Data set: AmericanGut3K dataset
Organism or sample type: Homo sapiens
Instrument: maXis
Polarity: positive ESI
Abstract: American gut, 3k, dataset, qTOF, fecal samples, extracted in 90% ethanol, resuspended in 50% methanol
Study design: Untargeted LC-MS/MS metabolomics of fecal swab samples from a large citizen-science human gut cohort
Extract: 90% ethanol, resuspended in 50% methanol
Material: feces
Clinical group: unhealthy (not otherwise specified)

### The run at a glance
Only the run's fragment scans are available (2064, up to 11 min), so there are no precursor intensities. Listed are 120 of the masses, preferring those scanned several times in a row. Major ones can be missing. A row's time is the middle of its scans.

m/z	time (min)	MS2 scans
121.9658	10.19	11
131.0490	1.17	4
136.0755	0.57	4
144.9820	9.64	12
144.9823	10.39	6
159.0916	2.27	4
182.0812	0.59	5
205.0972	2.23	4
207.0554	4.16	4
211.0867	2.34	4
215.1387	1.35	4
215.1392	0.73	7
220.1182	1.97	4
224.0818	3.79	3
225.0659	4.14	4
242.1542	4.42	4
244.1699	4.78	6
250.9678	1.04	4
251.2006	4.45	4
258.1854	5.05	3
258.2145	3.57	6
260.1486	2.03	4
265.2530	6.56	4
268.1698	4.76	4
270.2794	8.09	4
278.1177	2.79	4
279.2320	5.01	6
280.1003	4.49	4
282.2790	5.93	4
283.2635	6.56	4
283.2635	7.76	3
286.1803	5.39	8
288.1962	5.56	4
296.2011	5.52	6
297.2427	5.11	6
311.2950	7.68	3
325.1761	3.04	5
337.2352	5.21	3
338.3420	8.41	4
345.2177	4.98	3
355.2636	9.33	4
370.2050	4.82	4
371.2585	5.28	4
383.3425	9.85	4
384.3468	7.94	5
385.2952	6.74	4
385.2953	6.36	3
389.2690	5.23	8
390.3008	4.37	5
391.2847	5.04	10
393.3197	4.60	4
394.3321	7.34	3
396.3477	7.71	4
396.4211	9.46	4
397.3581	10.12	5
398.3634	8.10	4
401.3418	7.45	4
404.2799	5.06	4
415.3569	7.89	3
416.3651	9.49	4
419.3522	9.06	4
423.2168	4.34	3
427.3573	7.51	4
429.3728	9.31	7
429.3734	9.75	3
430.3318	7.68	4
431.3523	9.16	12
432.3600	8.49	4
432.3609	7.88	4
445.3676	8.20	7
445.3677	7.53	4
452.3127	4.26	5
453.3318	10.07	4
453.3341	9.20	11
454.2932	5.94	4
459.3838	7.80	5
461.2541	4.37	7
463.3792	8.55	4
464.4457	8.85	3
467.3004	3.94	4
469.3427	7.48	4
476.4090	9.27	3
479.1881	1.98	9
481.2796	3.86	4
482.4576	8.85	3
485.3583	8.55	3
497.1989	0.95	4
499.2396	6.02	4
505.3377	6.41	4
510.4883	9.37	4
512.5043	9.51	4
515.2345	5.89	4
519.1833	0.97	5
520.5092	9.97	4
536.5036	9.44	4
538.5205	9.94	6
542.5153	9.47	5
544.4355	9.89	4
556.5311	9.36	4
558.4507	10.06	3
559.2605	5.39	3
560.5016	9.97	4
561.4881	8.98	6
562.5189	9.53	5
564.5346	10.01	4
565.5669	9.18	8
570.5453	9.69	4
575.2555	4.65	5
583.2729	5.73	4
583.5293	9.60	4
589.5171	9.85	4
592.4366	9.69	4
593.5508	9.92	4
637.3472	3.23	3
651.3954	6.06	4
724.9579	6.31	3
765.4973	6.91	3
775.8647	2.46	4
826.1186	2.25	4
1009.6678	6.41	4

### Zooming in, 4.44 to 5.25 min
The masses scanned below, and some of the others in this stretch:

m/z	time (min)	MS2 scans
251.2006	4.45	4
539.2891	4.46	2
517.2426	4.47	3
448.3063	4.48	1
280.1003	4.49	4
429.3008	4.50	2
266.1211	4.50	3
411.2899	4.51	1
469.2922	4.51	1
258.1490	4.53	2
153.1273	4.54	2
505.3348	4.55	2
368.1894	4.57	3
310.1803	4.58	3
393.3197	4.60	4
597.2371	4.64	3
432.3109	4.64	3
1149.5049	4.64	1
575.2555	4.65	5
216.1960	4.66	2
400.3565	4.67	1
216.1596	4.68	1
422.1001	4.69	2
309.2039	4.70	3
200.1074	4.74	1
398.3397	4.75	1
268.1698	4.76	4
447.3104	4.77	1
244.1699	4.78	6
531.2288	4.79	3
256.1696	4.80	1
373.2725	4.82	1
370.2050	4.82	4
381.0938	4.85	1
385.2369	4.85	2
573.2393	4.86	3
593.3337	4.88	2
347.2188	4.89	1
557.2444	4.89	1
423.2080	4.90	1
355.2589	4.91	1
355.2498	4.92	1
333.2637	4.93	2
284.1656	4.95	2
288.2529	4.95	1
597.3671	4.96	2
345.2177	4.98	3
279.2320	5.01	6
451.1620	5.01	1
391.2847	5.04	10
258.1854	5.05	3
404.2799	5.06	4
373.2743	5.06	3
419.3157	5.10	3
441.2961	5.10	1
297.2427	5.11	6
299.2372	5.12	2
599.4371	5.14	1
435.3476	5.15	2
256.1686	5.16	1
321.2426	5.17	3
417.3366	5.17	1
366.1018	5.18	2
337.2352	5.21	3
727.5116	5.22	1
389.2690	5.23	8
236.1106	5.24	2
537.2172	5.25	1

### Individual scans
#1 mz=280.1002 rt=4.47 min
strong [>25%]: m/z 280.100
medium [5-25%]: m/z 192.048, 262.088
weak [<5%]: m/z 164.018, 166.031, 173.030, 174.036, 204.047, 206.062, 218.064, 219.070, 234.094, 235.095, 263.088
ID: Ion formula C14H18NO3S+; adduct and structure open. Confidence 0.99.
Peaks: m/z 166.031 C8H8NOS+ | m/z 174.036 C10H8NS+ | m/z 192.048 C10H10NOS+ | m/z 204.047 C11H10NOS+ | m/z 218.064 C12H12NOS+ | m/z 234.094 C13H16NOS+ | m/z 262.088 C14H16NO2S+ | m/z 280.100 C14H18NO3S+ precursor

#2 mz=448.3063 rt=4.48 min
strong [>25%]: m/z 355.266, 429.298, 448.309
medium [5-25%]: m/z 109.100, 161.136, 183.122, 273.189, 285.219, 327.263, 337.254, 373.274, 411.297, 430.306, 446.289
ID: Losses from the precursor: C2H5NO2 to 373.274.

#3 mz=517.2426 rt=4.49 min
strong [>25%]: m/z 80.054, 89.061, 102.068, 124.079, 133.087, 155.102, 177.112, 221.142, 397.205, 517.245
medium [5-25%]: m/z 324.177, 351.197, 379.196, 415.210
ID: Ion formula probably C28H37O9+. This scan alone may not settle the call.

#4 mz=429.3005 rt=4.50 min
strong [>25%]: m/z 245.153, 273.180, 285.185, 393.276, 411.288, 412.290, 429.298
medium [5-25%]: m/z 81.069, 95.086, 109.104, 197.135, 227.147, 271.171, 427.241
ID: Ion formula C27H41O4+; adduct and structure open.

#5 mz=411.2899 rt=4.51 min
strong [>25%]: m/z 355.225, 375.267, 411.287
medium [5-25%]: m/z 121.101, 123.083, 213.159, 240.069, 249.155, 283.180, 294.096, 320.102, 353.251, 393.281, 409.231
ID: Ion formula probably C27H39O3+.

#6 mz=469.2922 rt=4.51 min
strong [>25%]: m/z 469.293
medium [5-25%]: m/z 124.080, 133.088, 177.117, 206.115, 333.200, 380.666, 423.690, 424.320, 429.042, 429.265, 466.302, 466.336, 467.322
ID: Ion formula probably C27H42NaO5+. Another ion of the same compound would help confirm this.

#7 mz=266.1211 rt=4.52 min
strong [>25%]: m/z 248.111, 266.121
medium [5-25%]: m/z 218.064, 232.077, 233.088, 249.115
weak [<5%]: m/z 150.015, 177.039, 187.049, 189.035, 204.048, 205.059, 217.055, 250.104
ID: Losses from the precursor: H2O to 248.111. Ranked ion formulas (unconfirmed): C14H20NO2S+ 0.74. If right, neutral C14H19NO2S, [M+H]+. If C14H20NO2S+: assigned product ions: 248.111 C14H18NOS+, 218.064 C12H12NOS+, 204.048 C11H10NOS+.

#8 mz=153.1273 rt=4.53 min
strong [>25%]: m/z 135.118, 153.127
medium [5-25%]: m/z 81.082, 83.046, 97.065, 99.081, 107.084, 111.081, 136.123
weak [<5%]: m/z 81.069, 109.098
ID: Ion C10H17O+, likely [M+H]+ of C10H16O; structure open. Confidence 0.95.
Ranked candidates for C10H16O [M+H]+: Pulegone, CC(C)=C1CCC(C)CC1=O: 41% | dihydrocarvone, C=C(C)C1CCC(C)C(=O)C1: 8% | 5-Isopropenyl-2-methyl-2-vinyltetrahydrofuran, C=CC1(C)CCC(C(=C)C)O1: 5% | not listed: 46%
Peaks: m/z 81.069 C6H9+ | m/z 97.065 C6H9O+ | m/z 99.081 C6H11O+ | m/z 111.081 C7H11O+ | m/z 135.118 C10H15+ | m/z 153.127 C10H17O+ precursor

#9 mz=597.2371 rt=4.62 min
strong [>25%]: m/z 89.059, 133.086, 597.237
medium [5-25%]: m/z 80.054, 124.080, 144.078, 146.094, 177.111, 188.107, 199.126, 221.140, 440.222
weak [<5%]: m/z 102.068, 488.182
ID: Likely para-Hydroxyatorvastatin, CC(C)c1c(C(=O)Nc2ccc(O)cc2)c(-c2ccccc2)c(-c2ccc(F)cc2)n1CCC(O)CC(O)CC(=O)O (C33H35FN2O6, [M+Na]+). Confidence 0.78. Likely class: Pyrroles. Another ion of the same compound would help confirm this.
Peaks: m/z 144.078 C8H11NNa+ | m/z 146.094 C8H13NNa+ | m/z 597.237 C33H35FN2NaO6+ precursor

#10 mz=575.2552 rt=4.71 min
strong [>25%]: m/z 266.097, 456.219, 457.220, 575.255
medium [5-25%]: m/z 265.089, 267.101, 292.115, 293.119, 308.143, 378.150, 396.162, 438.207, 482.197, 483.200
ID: Comes out with scan 9, and the two masses fit one molecule, C33H35FN2O6, as [M+Na]+ there and [M+H]+ here. That would make the ion C33H36FN2O6+.
Peaks: m/z 266.097 C17H13FNO+ | m/z 456.219 C26H31FNO5+ | m/z 575.255 C33H36FN2O6+ precursor

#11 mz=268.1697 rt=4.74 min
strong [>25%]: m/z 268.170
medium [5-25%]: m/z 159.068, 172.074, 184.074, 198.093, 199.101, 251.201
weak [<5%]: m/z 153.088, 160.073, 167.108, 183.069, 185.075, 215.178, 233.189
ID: Unknown.

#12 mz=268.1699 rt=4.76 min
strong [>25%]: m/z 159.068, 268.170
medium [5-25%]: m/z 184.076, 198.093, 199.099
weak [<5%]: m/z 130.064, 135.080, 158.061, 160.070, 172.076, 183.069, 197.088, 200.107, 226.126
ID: Ion C18H22NO+, likely [M+H]+ of C18H21NO; structure open. This scan alone may not settle the call. Confidence 0.71.
Peaks: m/z 158.061 C10H8NO+ | m/z 159.068 C10H9NO+• | m/z 172.076 C11H10NO+ | m/z 184.076 C12H10NO+ | m/z 199.099 C13H13NO+• | m/z 200.107 C13H14NO+ | m/z 268.170 C18H22NO+ precursor

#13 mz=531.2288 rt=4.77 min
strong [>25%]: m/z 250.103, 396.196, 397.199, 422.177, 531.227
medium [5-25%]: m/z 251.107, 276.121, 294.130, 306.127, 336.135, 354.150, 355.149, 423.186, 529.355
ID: Ion formula probably C31H32FN2O5+. Confidence 0.58.
Peaks: m/z 250.103 C17H13FN+ | m/z 306.127 C23H16N+ | m/z 354.150 C21H21FNO3+ | m/z 422.177 C25H25FNO4+ | m/z 423.186 C28H24FN2O+ | m/z 531.227 C31H32FN2O5+ precursor

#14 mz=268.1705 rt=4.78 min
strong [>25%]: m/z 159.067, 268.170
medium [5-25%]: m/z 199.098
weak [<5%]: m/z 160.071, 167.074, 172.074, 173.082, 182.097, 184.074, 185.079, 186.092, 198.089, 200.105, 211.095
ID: Ion C18H22NO+, likely [M+H]+ of C18H21NO; structure open. This scan alone may not settle the call. Confidence 0.73.
Ranked candidates for C18H21NO [M+H]+: 3-methyl-2-[(5E)-octa-5,7-dienyl]-1H-quinolin-4-one, C=CC=CCCCCc1[nH]c2ccccc2c(=O)c1C: 16% | CCCC(C)=C1CC1c1[nH]c2ccccc2c(=O)c1C: 13% | CCCCC=C1CC1c1[nH]c2ccccc2c(=O)c1C: 6% | 2-nona-3,6-dienyl-1H-quinolin-4-one, CCC=CCC=CCCc1cc(=O)c2ccccc2[nH]1: 4% | not listed: 61%
Peaks: m/z 159.067 C10H9NO+• | m/z 186.092 C12H12NO+ | m/z 268.170 C18H22NO+ precursor

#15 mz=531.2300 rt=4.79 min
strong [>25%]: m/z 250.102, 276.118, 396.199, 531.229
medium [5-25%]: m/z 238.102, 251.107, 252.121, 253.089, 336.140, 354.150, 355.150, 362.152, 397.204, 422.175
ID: Ion formula probably C31H32FN2O5+. Confidence 0.58.
Peaks: m/z 238.102 C16H13FN+ | m/z 250.102 C17H13FN+ | m/z 276.118 C19H15FN+ | m/z 336.140 C21H19FNO2+ | m/z 354.150 C21H21FNO3+ | m/z 355.150 C25H20FO+ | m/z 396.199 C27H25FN2+• | m/z 531.229 C31H32FN2O5+ precursor

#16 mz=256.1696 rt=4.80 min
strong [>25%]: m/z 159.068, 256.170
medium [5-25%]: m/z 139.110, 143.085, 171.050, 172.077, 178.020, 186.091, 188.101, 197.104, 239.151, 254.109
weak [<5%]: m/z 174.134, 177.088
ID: Ion formula C17H22NO+; adduct and structure open.

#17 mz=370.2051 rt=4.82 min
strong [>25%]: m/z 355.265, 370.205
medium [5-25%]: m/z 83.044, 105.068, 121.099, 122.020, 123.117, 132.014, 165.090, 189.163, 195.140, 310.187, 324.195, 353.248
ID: Ion formula C19H32NO4S+; adduct and structure open. This scan alone may not settle the call.

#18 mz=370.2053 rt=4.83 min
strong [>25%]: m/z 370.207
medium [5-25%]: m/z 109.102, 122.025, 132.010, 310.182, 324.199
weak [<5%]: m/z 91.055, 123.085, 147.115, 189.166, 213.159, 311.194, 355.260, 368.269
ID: Losses from the precursor: CH2O2 to 324.199.

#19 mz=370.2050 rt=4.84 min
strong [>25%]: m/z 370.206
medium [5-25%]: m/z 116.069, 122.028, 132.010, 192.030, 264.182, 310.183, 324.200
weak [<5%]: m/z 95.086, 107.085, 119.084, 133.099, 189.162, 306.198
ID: Ion formula probably C19H32NO4S+.

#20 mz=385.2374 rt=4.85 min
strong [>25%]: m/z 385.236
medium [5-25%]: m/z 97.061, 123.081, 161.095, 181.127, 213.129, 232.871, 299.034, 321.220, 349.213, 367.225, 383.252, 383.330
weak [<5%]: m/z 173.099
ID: Ion formula C24H33O4+; adduct and structure open.

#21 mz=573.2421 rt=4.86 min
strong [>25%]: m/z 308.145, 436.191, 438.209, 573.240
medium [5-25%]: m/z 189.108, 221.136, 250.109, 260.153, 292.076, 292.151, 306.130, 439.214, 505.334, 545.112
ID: Ion formula probably C33H34FN2O6+. This scan alone may not settle the call. Confidence 0.76.
Peaks: m/z 189.108 C13H14F+ | m/z 250.109 C10H17FNO5+ | m/z 306.130 C20H17FNO+ | m/z 308.145 C20H19FNO+ | m/z 573.240 C33H34FN2O6+ precursor

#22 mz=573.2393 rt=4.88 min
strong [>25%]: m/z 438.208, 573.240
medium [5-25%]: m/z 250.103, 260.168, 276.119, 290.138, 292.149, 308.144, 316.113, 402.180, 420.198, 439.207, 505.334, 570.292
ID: Ion formula probably C33H34FN2O6+. Confidence 0.80. Likely class: Pyrroles.
Peaks: m/z 250.103 C17H13FN+ | m/z 260.168 C16H21FN2+• | m/z 276.119 C19H15FN+ | m/z 290.138 C16H20NO4+ | m/z 292.149 C20H19FN+ | m/z 316.113 C21H15FNO+ | m/z 420.198 C26H27FNO3+ | m/z 438.208 C26H29FNO4+ | m/z 439.207 C30H28FO2+ | m/z 573.240 C33H34FN2O6+ precursor

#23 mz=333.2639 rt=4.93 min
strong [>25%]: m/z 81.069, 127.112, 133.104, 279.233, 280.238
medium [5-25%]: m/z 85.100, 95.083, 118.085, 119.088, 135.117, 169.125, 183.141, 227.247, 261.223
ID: Ion formula probably C18H37O5+.

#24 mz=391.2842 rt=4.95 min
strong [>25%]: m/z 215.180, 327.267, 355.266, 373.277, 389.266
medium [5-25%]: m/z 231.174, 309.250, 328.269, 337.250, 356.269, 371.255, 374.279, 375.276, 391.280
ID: Ion formula C24H39O4+; adduct and structure open. This scan alone may not settle the call.

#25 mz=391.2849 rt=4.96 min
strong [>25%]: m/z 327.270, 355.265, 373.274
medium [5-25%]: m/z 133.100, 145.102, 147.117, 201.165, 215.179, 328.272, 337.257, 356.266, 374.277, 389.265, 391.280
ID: Tentatively 12-Ketolithocholic acid, CC(CCC(=O)O)C1CCC2C3CCC4CC(O)CCC4(C)C3CC(=O)C12C (C24H38O4, [M+H]+).

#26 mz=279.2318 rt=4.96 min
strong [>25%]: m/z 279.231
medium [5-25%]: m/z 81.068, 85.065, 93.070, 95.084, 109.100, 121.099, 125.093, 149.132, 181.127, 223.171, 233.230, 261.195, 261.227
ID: Ion formula probably C18H31O2+. May be an in-source fragment.

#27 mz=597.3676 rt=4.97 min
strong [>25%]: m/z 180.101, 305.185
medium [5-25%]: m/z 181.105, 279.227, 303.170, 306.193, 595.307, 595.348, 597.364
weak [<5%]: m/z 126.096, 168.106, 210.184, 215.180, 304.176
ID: Tentatively Stercobilinogen, CCC1C(=O)NC(Cc2[nH]c(Cc3[nH]c(CC4NC(=O)C(C)C4CC)c(C)c3CCC(=O)O)c(CCC(=O)O)c2C)C1C (C33H48N4O6, [M+H]+). Confidence 0.69. Likely class: Tetrapyrroles and derivatives.
Ranked candidates for C33H48N4O6 [M+H]+: Stercobilinogen, CCC1C(=O)NC(Cc2[nH]c(Cc3[nH]c(CC4NC(=O)C(C)C4CC)c(C)c3CCC(=O)O)c(CCC(=O)O)c2C)C1C: 69% | not listed: 31%
Peaks: m/z 180.101 C10H14NO2+ | m/z 279.227 C13H31N2O4+ | m/z 303.170 C17H23N2O3+ | m/z 305.185 C17H25N2O3+ | m/z 597.364 C33H49N4O6+ precursor

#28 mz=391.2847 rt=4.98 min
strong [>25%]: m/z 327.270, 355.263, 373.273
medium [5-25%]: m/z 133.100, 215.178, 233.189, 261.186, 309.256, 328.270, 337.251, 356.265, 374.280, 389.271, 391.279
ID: Ion formula C24H39O4+; adduct and structure open. This scan alone may not settle the call.

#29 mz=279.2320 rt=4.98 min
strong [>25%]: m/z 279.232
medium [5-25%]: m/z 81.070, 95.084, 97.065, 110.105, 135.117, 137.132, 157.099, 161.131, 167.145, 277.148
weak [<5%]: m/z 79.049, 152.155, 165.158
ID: Ion formula C18H31O2+; adduct and structure open. May be an in-source fragment.

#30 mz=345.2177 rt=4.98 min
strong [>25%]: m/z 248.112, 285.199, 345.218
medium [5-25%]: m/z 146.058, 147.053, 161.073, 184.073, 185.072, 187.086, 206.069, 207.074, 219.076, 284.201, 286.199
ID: Ion formula probably C20H29N2O3+. This scan alone may not settle the call.

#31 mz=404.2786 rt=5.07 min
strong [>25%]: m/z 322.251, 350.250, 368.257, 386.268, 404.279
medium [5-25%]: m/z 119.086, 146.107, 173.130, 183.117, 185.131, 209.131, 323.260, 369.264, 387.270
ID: Ion formula C24H38NO4+; adduct and structure open. Confidence 1.00. Likely class: Steroids and steroid derivatives.
Peaks: m/z 119.086 C9H11+ | m/z 183.117 C14H15+ | m/z 323.260 C23H33N+• | m/z 368.257 C24H34NO2+ | m/z 386.268 C24H36NO3+ | m/z 404.279 C24H38NO4+ precursor

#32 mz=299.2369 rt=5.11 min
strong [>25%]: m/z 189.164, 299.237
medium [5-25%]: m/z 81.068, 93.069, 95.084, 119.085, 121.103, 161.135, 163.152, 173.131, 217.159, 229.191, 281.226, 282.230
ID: Ion formula C21H31O+; adduct and structure open.

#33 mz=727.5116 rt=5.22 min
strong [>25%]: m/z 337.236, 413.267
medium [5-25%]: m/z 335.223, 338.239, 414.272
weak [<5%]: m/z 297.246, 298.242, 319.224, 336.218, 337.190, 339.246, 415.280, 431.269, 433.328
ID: Ion formula probably C42H72NaO8+. Confidence 0.65.
Peaks: m/z 337.236 C18H34NaO4+

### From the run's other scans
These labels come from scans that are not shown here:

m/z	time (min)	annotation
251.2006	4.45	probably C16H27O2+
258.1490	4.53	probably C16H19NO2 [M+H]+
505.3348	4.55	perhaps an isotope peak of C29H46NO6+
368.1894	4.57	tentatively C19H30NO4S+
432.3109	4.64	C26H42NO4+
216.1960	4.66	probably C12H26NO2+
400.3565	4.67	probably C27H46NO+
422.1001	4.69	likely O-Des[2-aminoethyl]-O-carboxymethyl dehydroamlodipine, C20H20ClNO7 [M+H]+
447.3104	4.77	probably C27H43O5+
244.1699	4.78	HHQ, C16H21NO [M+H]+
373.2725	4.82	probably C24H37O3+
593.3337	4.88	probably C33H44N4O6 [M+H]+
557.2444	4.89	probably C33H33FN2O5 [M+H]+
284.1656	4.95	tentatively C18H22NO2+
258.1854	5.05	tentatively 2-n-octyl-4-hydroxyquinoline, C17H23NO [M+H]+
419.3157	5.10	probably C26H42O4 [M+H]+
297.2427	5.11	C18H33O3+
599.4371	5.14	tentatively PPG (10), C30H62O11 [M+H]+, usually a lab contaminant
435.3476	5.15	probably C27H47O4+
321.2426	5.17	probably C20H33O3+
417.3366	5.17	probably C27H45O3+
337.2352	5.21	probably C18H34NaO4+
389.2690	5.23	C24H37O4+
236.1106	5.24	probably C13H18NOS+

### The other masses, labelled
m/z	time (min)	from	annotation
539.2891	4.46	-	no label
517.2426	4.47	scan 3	tentatively C28H37O9+
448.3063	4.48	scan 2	no label
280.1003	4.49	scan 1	C14H18NO3S+
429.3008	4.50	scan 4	probably C27H41O4+
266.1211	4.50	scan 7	no label
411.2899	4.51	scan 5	tentatively C27H39O3+
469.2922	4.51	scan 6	tentatively C27H42NaO5+
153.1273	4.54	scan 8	probably C10H16O [M+H]+
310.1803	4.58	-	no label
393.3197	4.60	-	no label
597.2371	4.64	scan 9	likely para-Hydroxyatorvastatin, C33H35FN2O6 [M+Na]+
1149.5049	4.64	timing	probably [2M+H]+ of the molecule that gives 597.2371 (likely para-Hydroxyatorvastatin)
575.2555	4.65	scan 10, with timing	probably [M+H]+ of the molecule that gives 597.2371 (likely para-Hydroxyatorvastatin)
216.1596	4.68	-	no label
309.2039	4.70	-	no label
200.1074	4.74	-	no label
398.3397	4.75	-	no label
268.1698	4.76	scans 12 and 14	probably C18H21NO [M+H]+
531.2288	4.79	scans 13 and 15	tentatively C31H32FN2O5+
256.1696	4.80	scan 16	probably C17H22NO+
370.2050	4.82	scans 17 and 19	probably C19H32NO4S+
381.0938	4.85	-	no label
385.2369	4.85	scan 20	probably C24H33O4+
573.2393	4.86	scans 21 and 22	tentatively C33H34FN2O6+
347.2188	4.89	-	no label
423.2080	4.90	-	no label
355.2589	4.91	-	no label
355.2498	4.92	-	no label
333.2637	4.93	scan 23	tentatively C18H37O5+
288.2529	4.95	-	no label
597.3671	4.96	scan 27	tentatively Stercobilinogen, C33H48N4O6 [M+H]+
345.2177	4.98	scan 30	tentatively C20H29N2O3+
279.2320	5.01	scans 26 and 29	tentatively C18H31O2+
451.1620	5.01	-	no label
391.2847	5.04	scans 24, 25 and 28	tentatively 12-Ketolithocholic acid, C24H38O4 [M+H]+
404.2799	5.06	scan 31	C24H38NO4+
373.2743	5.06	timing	probably [M+H-H2O]+ of the molecule that gives 391.2847 (tentatively 12-Ketolithocholic acid)
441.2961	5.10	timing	probably [M+Na]+ of the molecule that gives 419.3157 (C26H42O4)
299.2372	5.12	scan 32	probably C21H31O+
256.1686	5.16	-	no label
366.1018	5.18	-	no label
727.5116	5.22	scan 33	tentatively C42H72NaO8+
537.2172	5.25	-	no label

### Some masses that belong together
- At 4.64 min, 3 masses probably come from one molecule, likely para-Hydroxyatorvastatin (C33H35FN2O6): 597.2371 [M+Na]+, 575.2555 [M+H]+ and 1149.5049 [2M+H]+.
- At 5.04 min, 2 masses probably come from one molecule, tentatively 12-Ketolithocholic acid (C24H38O4): 391.2847 [M+H]+ and 373.2743 [M+H-H2O]+.
- At 5.10 min, 2 masses probably come from one molecule, C26H42O4: 419.3157 [M+H]+ and 441.2961 [M+Na]+.